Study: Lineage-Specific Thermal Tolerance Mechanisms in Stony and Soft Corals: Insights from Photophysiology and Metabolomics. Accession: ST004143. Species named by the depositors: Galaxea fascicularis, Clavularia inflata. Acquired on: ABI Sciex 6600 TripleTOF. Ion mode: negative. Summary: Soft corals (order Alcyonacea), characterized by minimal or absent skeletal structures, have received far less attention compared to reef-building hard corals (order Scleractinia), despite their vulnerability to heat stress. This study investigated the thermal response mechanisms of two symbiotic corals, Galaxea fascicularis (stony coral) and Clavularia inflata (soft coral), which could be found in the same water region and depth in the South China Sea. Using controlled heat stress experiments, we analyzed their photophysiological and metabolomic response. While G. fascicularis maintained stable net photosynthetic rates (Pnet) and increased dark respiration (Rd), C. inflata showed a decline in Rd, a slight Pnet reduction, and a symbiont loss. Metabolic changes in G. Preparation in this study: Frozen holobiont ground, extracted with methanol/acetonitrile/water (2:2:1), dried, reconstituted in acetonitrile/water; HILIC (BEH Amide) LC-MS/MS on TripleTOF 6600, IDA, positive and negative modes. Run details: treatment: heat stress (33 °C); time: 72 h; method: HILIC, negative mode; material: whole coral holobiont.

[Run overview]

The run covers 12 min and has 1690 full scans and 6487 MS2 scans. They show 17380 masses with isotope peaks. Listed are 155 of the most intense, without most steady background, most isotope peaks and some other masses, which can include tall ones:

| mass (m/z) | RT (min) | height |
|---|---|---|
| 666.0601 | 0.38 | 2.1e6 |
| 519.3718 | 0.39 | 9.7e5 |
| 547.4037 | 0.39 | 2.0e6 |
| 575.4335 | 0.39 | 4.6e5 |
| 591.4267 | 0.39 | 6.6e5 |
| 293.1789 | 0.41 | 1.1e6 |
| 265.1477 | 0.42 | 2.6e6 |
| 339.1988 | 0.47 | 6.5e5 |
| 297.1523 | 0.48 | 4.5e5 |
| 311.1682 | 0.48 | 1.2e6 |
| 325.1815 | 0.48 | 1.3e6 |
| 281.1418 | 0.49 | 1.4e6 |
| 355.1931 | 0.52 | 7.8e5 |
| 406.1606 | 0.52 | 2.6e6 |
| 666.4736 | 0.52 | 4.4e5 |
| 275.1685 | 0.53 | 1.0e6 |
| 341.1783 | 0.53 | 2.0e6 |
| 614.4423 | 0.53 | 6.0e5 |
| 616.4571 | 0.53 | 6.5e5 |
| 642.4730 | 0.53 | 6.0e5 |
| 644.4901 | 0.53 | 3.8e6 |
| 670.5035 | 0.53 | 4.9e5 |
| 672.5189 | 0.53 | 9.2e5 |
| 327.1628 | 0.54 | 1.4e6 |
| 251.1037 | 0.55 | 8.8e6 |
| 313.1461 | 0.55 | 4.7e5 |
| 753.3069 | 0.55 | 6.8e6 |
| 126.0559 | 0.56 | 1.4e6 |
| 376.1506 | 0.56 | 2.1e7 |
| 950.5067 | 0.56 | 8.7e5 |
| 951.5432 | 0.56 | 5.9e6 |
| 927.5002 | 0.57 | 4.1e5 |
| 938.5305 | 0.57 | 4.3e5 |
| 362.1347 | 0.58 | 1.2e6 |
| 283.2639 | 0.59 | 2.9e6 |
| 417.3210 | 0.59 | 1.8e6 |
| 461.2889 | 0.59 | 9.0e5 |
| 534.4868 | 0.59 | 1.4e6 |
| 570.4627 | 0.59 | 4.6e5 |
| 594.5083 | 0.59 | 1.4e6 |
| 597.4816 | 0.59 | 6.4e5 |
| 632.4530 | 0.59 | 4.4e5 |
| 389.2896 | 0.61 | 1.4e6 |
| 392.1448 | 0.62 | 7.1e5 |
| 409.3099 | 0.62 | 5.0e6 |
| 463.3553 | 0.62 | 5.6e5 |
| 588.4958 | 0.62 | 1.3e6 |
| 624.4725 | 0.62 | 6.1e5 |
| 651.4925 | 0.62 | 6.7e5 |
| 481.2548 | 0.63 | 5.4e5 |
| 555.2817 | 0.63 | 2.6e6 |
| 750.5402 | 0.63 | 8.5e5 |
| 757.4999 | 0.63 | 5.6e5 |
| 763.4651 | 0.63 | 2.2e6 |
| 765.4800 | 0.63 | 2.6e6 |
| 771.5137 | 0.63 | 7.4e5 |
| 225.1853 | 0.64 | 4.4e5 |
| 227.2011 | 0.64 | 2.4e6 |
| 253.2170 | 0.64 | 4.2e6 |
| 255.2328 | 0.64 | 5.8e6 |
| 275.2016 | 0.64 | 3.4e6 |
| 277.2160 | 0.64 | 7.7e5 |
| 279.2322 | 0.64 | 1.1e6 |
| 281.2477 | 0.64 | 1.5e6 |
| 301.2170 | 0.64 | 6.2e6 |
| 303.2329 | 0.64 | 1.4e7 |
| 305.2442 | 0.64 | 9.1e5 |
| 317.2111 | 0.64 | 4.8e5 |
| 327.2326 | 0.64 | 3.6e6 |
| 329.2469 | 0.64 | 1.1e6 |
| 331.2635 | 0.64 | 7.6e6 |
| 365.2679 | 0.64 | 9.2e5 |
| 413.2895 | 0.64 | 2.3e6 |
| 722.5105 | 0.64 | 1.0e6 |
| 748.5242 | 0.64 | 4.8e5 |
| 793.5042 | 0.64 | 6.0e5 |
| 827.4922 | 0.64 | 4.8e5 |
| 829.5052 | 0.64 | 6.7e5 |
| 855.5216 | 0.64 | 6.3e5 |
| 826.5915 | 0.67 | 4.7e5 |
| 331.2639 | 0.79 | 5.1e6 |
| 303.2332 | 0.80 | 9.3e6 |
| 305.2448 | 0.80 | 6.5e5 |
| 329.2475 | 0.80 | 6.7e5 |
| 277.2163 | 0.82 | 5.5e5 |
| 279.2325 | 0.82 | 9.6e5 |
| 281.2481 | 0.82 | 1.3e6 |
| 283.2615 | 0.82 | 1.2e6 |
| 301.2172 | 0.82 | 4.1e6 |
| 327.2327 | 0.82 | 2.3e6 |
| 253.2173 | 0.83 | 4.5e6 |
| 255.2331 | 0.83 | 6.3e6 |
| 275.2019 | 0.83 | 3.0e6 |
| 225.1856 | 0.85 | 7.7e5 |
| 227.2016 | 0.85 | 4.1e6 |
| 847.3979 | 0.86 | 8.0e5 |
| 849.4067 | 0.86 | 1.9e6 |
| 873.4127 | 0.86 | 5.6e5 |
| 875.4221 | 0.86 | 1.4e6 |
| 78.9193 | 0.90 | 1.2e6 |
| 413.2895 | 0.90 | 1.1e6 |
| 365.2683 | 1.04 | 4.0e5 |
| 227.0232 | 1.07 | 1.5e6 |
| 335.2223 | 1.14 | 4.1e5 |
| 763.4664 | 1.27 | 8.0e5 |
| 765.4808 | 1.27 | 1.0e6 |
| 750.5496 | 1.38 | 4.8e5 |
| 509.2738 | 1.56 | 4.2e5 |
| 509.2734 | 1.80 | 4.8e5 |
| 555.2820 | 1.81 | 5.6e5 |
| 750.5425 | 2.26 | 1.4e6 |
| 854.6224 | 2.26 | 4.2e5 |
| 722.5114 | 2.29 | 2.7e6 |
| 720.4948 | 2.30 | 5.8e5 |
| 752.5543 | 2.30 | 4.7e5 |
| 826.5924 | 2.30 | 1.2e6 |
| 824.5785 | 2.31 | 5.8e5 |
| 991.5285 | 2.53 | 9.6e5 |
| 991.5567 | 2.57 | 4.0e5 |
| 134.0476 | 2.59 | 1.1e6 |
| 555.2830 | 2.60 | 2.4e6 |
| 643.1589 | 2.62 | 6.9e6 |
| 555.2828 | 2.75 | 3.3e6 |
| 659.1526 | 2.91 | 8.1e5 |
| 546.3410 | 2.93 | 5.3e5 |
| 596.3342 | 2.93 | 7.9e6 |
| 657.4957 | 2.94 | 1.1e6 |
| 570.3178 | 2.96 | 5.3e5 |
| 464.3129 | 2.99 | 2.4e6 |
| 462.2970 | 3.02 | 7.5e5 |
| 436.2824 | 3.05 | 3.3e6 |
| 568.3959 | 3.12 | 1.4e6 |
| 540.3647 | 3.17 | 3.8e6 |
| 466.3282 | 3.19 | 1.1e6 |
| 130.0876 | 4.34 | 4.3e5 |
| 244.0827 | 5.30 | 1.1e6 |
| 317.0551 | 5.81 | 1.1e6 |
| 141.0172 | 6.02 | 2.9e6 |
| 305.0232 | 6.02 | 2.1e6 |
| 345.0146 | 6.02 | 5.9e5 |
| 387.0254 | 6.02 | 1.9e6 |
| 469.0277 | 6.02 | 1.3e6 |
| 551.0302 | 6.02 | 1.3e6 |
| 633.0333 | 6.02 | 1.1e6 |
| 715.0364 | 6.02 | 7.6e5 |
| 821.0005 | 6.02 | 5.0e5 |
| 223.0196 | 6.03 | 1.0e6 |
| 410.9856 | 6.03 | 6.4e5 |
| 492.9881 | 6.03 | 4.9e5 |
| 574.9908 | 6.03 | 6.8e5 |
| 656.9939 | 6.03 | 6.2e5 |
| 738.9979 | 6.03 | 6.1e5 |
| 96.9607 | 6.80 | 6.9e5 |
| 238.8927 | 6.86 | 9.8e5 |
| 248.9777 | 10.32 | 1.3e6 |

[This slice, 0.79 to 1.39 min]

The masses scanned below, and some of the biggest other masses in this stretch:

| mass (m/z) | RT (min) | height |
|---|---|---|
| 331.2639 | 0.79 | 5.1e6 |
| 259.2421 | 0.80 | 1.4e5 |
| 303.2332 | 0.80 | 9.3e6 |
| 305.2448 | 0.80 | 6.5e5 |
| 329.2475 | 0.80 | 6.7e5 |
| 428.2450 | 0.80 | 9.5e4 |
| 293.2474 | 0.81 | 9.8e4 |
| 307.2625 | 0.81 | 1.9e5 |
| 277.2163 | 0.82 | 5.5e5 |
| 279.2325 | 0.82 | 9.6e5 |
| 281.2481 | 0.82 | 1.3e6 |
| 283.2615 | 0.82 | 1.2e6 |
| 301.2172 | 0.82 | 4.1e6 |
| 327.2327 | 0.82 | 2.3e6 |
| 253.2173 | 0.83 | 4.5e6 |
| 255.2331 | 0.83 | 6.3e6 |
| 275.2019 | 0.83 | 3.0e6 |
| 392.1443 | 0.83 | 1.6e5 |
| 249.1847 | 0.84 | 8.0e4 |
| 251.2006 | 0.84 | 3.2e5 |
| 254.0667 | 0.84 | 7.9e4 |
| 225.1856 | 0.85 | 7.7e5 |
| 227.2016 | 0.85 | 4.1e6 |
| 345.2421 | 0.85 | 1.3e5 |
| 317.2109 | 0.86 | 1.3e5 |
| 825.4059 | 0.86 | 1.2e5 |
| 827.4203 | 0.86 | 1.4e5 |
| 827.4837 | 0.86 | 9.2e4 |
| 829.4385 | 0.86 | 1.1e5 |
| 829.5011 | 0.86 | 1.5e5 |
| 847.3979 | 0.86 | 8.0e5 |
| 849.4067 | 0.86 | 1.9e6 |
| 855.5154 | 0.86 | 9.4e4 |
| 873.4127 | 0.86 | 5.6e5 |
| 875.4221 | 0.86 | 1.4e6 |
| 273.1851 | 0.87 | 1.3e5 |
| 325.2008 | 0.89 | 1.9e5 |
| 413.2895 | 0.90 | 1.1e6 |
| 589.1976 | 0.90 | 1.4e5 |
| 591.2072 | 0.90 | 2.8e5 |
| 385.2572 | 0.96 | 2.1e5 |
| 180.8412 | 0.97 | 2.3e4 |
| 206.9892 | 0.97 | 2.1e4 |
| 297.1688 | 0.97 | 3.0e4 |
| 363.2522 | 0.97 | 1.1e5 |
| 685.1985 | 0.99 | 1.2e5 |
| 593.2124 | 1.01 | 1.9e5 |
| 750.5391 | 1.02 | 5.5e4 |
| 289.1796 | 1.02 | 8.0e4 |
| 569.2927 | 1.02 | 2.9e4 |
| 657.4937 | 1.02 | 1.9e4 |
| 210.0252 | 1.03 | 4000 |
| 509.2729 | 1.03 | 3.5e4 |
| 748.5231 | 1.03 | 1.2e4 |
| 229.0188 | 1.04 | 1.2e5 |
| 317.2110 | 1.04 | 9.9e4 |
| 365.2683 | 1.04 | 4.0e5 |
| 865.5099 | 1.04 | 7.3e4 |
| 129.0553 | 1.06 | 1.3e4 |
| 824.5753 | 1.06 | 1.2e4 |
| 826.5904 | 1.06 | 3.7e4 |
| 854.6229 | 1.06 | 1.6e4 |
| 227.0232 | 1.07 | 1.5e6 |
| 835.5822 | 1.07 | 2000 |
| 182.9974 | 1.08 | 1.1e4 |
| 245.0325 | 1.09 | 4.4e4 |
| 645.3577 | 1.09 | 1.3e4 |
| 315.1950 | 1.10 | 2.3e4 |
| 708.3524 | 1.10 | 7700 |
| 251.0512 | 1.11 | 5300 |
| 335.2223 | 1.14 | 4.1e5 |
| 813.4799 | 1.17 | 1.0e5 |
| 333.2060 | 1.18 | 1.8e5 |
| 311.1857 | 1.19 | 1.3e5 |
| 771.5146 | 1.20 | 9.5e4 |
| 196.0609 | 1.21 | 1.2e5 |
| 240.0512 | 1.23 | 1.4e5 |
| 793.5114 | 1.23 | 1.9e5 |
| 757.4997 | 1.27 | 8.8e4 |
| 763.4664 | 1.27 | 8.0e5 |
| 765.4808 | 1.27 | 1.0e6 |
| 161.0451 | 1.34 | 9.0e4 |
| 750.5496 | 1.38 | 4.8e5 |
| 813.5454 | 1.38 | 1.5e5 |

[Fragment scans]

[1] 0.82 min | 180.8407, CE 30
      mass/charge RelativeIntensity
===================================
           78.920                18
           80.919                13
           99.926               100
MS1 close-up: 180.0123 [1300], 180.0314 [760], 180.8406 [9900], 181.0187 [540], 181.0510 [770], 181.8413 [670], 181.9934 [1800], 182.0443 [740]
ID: Likely inorganic or metal-containing ion.

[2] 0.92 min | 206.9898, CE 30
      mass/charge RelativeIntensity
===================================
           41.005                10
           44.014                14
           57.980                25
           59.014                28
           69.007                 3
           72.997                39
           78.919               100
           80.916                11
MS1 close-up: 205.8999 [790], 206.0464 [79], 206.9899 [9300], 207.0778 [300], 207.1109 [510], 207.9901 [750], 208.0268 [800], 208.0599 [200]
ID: By mass alone: 41.005 C2HO-.

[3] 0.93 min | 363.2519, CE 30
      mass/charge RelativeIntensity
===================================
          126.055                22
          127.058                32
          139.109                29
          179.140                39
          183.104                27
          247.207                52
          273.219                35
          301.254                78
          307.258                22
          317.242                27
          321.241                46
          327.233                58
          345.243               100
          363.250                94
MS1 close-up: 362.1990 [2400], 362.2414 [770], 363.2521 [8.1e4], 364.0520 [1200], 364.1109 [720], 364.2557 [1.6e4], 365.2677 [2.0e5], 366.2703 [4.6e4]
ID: The ion is C22H35O4-.
Candidates for C22H36O4 [M-H]-, with the chance of each: Ciprostene (calcium salt), CCCCCC(O)C=CC1C(O)CC2(C)CC(=CCCCC(=O)O)CC12 (26%); CC1CCC(C(O)C=CC2CCC(O)C2CC=CCCCC(=O)O)C1C (7%); CC1(C(O)C=CC2CCC(O)C2CC=CCCCC(=O)O)CCCCC1 (5%); other (62%)
Assigned peaks: 183.104 = C10H15O3-; 247.207 = C17H27O-; 301.254 = C21H33O- (loss of CH2O3); 321.241 = C20H33O3- (loss of C2H2O); 327.233 = C22H31O2- (loss of 2 H2O); 345.243 = C22H33O3- (loss of H2O); 363.250 = C22H35O4- (precursor)

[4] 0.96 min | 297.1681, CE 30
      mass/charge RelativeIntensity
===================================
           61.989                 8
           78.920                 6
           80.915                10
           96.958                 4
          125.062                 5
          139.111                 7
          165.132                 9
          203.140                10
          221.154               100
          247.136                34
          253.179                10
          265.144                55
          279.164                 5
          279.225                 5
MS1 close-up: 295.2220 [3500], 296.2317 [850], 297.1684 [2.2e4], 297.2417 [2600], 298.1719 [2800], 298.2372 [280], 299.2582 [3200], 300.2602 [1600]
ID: Likely formula C16H26O5 ([M-H]-, ion C16H25O5-).
Candidates for C16H26O5 [M-H]-, with the chance of each: 9-(2-methoxy-3,4-dimethyl-5-oxofuran-2-yl)nonanoic acid, COC1(CCCCCCCCC(=O)O)OC(=O)C(C)=C1C (in silico) (13%); other (87%)
Assigned peaks: 125.062 = C7H9O2-; 139.111 = C9H15O-; 221.154 = C14H21O2- (loss of C2H4O3); 247.136 = C15H19O3-; 253.179 = C15H25O3- (loss of CO2); 265.144 = C15H21O4- (loss of CH4O)

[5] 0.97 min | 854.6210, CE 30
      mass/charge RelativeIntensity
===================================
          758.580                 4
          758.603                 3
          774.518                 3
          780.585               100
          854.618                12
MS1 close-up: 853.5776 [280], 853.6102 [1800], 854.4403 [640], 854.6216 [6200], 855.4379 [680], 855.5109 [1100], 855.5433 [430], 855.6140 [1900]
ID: Likely formula C46H86NO7P ([M+CH3COO]-, ion C48H89NO9P-).
Assigned peaks: 780.585 = C45H83NO7P- (loss of C3H6O2); 854.618 = C48H89NO9P- (precursor)

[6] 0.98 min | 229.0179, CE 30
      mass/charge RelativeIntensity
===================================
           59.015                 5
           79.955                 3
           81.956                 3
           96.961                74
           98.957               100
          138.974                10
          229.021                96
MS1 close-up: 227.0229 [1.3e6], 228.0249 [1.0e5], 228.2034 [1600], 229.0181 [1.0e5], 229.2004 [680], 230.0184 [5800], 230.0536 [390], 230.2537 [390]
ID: The ion is C6H11O7S-. The selected precursor is its M+2 isotope peak.

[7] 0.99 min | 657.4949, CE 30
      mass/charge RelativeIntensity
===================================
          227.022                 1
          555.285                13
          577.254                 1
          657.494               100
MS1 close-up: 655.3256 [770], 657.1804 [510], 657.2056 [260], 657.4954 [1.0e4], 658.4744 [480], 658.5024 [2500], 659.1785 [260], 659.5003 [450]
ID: Ion formula probably C36H70N2O6P-. This scan alone may not settle the call.

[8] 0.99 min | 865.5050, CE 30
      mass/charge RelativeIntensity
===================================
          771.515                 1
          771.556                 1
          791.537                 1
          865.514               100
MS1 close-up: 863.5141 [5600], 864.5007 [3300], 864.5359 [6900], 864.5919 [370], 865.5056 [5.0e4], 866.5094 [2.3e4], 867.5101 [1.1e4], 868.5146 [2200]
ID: Ion formula probably C42H79N2O12P2-. This ion alone may not settle the call.

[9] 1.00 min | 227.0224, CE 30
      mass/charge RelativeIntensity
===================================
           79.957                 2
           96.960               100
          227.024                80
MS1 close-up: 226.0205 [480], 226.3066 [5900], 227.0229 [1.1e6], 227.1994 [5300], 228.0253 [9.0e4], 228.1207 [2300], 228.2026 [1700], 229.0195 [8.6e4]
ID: Likely formula C6H12O7S ([M-H]-, ion C6H11O7S-).
Assigned peaks: 96.960 = HO4S-; 227.024 = C6H11O7S- (precursor)

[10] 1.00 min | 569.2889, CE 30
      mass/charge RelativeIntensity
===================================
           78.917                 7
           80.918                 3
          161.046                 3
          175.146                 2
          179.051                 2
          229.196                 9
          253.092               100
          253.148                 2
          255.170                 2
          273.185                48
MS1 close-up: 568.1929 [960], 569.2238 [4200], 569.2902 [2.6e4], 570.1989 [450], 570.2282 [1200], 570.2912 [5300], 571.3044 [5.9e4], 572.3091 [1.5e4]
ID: A weak lead: MGMG 18:5, C27H42O9, [M+CH3COO]-.
Assigned peaks: 229.196 = C17H25-; 253.092 = C9H17O8-; 273.185 = C18H25O2-

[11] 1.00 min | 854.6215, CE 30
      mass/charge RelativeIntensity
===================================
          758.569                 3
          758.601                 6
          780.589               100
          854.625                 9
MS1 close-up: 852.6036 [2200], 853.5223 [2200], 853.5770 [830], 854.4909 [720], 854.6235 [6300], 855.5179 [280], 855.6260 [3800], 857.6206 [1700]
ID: Likely formula C46H86NO7P ([M+CH3COO]-, ion C48H89NO9P-). This scan alone may not settle the call.

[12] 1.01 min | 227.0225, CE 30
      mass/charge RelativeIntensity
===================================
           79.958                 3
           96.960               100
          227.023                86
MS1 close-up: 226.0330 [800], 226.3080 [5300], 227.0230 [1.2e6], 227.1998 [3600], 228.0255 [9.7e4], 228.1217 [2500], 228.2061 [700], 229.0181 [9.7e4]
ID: Likely formula C6H12O7S ([M-H]-, ion C6H11O7S-).
Assigned peaks: 96.960 = HO4S-; 227.023 = C6H11O7S- (precursor)

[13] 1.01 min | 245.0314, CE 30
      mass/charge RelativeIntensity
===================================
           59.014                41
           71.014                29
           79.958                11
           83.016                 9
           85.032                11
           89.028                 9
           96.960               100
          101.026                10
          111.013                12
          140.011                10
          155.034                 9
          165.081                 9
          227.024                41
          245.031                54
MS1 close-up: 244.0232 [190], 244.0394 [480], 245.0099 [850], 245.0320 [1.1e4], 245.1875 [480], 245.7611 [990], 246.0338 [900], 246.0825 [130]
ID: Ion formula probably C6H13O8S-.
Assigned peaks: 59.014 = C2H3O2-; 71.014 = C3H3O2-; 96.960 = HO4S-; 101.026 = C4H5O3-; 111.013 = C2H7O3S-; 227.024 = C6H11O7S- (loss of H2O); 245.031 = C6H13O8S- (precursor)

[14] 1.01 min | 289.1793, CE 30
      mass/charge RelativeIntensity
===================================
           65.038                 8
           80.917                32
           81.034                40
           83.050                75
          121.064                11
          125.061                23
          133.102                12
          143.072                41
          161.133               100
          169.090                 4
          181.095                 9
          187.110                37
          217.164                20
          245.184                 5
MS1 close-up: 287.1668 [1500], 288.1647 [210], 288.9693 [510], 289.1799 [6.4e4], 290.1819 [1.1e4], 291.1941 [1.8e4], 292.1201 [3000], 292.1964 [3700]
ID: A weak lead: FA 18:5;O, C18H26O3, [M-H]-.
Assigned peaks: 65.038 = C5H5-; 81.034 = C5H5O-; 83.050 = C5H7O-; 121.064 = C8H9O-; 125.061 = C7H9O2-; 133.102 = C10H13-; 143.072 = C7H11O3-; 161.133 = C12H17-

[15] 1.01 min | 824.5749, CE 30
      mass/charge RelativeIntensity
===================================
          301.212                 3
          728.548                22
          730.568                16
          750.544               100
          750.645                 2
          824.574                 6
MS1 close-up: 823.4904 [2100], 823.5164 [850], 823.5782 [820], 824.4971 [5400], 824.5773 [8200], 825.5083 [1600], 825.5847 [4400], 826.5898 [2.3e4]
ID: Ion formula probably C46H83NO9P-.

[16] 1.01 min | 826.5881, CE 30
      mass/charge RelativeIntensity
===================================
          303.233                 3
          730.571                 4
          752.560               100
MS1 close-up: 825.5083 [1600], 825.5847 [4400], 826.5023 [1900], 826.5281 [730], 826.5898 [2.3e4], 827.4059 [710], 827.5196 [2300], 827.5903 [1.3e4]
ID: The ion is C46H85NO9P-.
Assigned peaks: 730.571 = C41H81NO7P- (loss of C5H4O2)

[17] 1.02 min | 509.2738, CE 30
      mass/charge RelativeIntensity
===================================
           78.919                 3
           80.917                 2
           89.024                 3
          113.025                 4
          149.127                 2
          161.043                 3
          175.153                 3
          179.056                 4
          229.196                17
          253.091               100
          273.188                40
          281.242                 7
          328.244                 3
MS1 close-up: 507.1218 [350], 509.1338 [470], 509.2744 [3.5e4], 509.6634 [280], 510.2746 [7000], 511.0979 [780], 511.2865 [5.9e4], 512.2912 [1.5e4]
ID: Probably MGMG 18:5, C27H42O9, as [M-H]-.
Assigned peaks: 229.196 = C17H25-; 253.091 = C9H17O8-; 273.188 = C18H25O2-

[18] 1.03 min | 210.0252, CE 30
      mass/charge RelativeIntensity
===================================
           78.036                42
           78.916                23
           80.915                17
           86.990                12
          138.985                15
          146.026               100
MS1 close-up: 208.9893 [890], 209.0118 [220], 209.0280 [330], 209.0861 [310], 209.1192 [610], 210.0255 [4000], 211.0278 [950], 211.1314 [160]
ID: Unassigned.

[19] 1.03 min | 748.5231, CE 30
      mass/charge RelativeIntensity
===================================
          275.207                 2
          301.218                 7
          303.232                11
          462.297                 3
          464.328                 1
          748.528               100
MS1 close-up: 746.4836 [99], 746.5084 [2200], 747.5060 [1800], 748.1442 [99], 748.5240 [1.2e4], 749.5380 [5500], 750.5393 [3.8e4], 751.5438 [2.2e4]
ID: Likely formula C43H76NO7P ([M-H]-, ion C43H75NO7P-).
Assigned peaks: 301.218 = C20H29O2-; 303.232 = C20H31O2-; 462.297 = C23H45NO6P-; 464.328 = C27H47NO3P-; 748.528 = C43H75NO7P- (precursor)

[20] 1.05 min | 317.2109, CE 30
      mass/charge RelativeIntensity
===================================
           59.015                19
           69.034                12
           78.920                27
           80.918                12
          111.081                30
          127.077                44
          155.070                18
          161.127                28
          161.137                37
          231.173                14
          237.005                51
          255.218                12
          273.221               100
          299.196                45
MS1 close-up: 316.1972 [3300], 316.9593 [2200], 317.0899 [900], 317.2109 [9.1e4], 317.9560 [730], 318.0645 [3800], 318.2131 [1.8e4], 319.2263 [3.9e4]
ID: Likely formula C20H30O3 ([M-H]-, ion C20H29O3-). Class: Fatty Acyls.
Assigned peaks: 59.015 = C2H3O2-; 69.034 = C4H5O-; 111.081 = C7H11O-; 127.077 = C7H11O2-; 155.070 = C8H11O3-; 231.173 = C16H23O- (loss of C4H6O2); 273.221 = C19H29O- (loss of CO2)

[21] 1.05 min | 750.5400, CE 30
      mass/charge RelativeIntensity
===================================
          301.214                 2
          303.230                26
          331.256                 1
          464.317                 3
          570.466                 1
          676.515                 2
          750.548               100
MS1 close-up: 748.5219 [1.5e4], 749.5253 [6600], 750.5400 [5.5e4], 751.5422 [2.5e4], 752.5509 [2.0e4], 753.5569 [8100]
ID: Lipid PE O-38:5 (C43H78NO7P, [M-H]-); chains and positions are not fixed.
Assigned peaks: 301.214 = C20H29O2-; 303.230 = C20H31O2-; 464.317 = C23H47NO6P-; 750.548 = C43H77NO7P- (precursor)

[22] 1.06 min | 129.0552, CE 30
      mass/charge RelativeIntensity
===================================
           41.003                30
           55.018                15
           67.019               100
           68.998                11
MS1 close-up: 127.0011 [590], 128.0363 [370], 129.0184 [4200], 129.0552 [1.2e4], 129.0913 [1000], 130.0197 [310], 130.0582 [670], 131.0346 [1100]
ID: The ion is C6H9O3-.
Assigned peaks: 41.003 = C2HO- (loss of C4H8O2); 55.018 = C3H3O- (loss of C3H6O2); 67.019 = C4H3O- (loss of C2H6O2); 68.998 = C3HO2- (loss of C3H8O)

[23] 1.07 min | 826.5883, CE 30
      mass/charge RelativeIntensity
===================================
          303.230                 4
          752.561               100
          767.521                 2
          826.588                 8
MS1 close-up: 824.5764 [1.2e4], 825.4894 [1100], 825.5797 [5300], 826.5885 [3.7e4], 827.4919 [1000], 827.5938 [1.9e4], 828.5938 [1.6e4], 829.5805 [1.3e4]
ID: The ion is C46H85NO9P-. Class: Glycerophospholipids.

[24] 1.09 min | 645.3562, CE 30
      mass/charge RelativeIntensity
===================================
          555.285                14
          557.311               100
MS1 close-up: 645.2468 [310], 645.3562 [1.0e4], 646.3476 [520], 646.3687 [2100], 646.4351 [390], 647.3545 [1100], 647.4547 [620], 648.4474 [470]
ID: Tentative formulas, best first: C43H49O5- 0.35.

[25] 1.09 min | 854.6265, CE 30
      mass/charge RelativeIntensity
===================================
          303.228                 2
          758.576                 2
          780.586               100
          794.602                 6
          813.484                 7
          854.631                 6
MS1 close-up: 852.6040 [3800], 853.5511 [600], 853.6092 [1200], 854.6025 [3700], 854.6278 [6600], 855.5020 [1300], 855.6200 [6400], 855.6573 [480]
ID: Ion formula probably C48H89NO9P-.
Assigned peaks: 780.586 = C45H83NO7P- (loss of C3H6O2); 794.602 = C46H85NO7P- (loss of C2H4O2); 854.631 = C48H89NO9P- (precursor)

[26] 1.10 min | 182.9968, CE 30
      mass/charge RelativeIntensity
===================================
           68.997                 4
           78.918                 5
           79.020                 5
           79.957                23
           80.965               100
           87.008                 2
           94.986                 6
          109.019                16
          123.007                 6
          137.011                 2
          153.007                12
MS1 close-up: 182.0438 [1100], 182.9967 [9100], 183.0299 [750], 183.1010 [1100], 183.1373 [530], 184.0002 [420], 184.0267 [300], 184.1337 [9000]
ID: Likely formula C4H8O6S ([M-H]-, ion C4H7O6S-).
Candidates for C4H8O6S [M-H]-, with the chance of each: 2-hydroxy-4-sulfobutanoic acid, O=C(O)C(O)CCS(=O)(=O)O (16%); other (84%)
Assigned peaks: 68.997 = C3HO2-; 80.965 = HO3S-

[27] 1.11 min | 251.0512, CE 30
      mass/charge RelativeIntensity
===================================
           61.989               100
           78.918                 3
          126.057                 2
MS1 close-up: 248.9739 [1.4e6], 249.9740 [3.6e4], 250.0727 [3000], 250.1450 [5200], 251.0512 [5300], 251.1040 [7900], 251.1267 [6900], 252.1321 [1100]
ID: Ion formula probably C7H11N2O8-. The spectrum may be mixed.

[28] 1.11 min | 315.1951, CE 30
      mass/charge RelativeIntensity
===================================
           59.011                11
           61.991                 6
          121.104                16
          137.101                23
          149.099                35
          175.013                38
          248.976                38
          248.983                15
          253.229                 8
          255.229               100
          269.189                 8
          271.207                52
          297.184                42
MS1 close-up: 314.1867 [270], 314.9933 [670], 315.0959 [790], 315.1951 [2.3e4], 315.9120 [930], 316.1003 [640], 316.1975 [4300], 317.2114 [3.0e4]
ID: Ion formula probably C20H27O3-. Much of the strong signal is not assigned to this ion.

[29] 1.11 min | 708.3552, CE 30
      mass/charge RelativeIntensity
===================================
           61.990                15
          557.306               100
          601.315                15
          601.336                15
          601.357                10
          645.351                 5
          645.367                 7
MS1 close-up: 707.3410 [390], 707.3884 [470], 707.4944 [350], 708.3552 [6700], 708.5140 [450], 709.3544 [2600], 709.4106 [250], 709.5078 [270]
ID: Tentative formulas, best first: C36H54NO13- 0.14.

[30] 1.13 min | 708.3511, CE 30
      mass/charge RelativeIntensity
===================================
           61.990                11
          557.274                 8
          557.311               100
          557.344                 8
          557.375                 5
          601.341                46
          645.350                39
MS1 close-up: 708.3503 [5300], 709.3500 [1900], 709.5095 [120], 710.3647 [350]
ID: Tentative formulas, best first: C43H50NO8- 0.25.

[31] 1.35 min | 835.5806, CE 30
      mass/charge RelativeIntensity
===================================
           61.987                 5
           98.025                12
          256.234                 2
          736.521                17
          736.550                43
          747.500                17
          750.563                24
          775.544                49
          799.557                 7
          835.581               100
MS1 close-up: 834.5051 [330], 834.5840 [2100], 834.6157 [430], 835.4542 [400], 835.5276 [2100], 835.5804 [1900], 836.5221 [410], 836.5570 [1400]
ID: By mass alone: 98.025 C4H4NO2-. The spectrum may be mixed.

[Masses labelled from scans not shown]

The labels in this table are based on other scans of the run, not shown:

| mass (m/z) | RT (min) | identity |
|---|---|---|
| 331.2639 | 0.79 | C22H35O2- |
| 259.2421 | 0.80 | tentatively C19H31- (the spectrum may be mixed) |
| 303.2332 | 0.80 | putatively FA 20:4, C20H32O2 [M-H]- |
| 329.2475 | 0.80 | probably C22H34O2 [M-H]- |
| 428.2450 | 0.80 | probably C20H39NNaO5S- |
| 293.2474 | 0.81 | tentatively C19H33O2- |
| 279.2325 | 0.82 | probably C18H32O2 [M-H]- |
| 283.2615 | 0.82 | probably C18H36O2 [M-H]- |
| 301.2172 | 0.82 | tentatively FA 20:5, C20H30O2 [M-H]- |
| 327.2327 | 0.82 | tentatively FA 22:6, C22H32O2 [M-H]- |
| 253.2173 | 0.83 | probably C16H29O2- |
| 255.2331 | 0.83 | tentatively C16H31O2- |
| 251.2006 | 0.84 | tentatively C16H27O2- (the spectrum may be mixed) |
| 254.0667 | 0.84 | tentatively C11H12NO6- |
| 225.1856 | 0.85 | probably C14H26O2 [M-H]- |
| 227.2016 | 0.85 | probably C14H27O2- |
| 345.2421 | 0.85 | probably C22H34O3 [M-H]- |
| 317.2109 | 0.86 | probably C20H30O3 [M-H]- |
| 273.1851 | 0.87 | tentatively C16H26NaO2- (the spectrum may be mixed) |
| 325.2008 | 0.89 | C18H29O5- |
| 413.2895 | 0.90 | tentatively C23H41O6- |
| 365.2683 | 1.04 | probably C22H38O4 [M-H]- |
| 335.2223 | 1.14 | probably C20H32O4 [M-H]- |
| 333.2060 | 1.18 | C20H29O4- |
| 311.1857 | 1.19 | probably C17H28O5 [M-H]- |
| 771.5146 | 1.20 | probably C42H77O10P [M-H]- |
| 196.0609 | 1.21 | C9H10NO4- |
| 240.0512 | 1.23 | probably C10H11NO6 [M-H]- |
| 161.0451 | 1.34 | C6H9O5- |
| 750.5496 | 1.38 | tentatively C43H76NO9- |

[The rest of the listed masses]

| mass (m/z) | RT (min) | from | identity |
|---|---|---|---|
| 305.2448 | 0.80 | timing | probably [M+Na-2H]- of the molecule that gives 283.2615 (C18H36O2) |
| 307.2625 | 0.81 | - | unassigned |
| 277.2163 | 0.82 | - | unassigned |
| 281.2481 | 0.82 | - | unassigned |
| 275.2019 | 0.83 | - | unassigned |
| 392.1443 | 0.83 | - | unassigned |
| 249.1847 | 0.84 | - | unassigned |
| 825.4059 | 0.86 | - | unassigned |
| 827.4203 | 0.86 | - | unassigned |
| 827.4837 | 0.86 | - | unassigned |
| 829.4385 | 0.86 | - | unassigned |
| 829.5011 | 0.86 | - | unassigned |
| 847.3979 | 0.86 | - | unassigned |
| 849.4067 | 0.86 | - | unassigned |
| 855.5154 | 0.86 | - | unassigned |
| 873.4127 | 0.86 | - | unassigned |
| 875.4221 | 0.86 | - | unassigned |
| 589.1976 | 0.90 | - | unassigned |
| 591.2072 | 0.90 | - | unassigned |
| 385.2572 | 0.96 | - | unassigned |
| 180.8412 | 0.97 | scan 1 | probably an inorganic or metal-containing ion |
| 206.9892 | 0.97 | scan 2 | unassigned |
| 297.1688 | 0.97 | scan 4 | probably C16H26O5 [M-H]- |
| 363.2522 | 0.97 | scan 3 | C22H35O4- |
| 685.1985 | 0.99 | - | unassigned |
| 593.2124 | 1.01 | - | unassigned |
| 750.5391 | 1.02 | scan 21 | PE O-38:5, C43H78NO7P [M-H]- |
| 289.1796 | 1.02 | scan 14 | tentatively FA 18:5;O, C18H26O3 [M-H]- |
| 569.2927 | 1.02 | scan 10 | tentatively MGMG 18:5, C27H42O9 [M+CH3COO]- |
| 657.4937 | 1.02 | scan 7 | tentatively C36H70N2O6P- |
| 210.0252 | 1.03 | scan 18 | unassigned |
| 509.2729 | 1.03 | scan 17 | likely MGMG 18:5, C27H42O9 [M-H]- |
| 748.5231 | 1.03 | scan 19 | probably C43H76NO7P [M-H]- |
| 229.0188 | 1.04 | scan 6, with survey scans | probably an isotope peak of 227.0232 |
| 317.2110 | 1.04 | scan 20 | probably C20H30O3 [M-H]- |
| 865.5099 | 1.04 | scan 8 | tentatively C42H79N2O12P2- |
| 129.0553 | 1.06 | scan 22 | C6H9O3- |
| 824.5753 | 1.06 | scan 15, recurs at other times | tentatively C46H83NO9P- (perhaps background, or a peak's tail) |
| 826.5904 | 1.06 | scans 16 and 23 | C46H85NO9P- |
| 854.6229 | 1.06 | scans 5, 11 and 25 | probably C46H86NO7P [M+CH3COO]- |
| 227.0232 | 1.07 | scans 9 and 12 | probably C6H12O7S [M-H]- |
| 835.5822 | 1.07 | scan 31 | unassigned |
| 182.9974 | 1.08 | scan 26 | probably C4H8O6S [M-H]- |
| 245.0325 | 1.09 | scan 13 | tentatively C6H13O8S- |
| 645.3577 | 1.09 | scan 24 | unassigned |
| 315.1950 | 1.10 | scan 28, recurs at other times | tentatively C20H27O3- (the spectrum may be mixed) (perhaps background, or a peak's tail) |
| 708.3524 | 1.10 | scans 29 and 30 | unassigned |
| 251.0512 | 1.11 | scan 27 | tentatively C7H11N2O8- (the spectrum may be mixed) |
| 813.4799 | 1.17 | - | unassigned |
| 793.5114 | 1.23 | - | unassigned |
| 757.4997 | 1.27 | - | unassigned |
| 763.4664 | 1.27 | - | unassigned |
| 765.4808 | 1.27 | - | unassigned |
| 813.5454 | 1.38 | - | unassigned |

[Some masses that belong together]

- At 0.82 min, 2 masses probably come from one molecule, C18H36O2: 283.2615 [M-H]- and 305.2448 [M+Na-2H]-.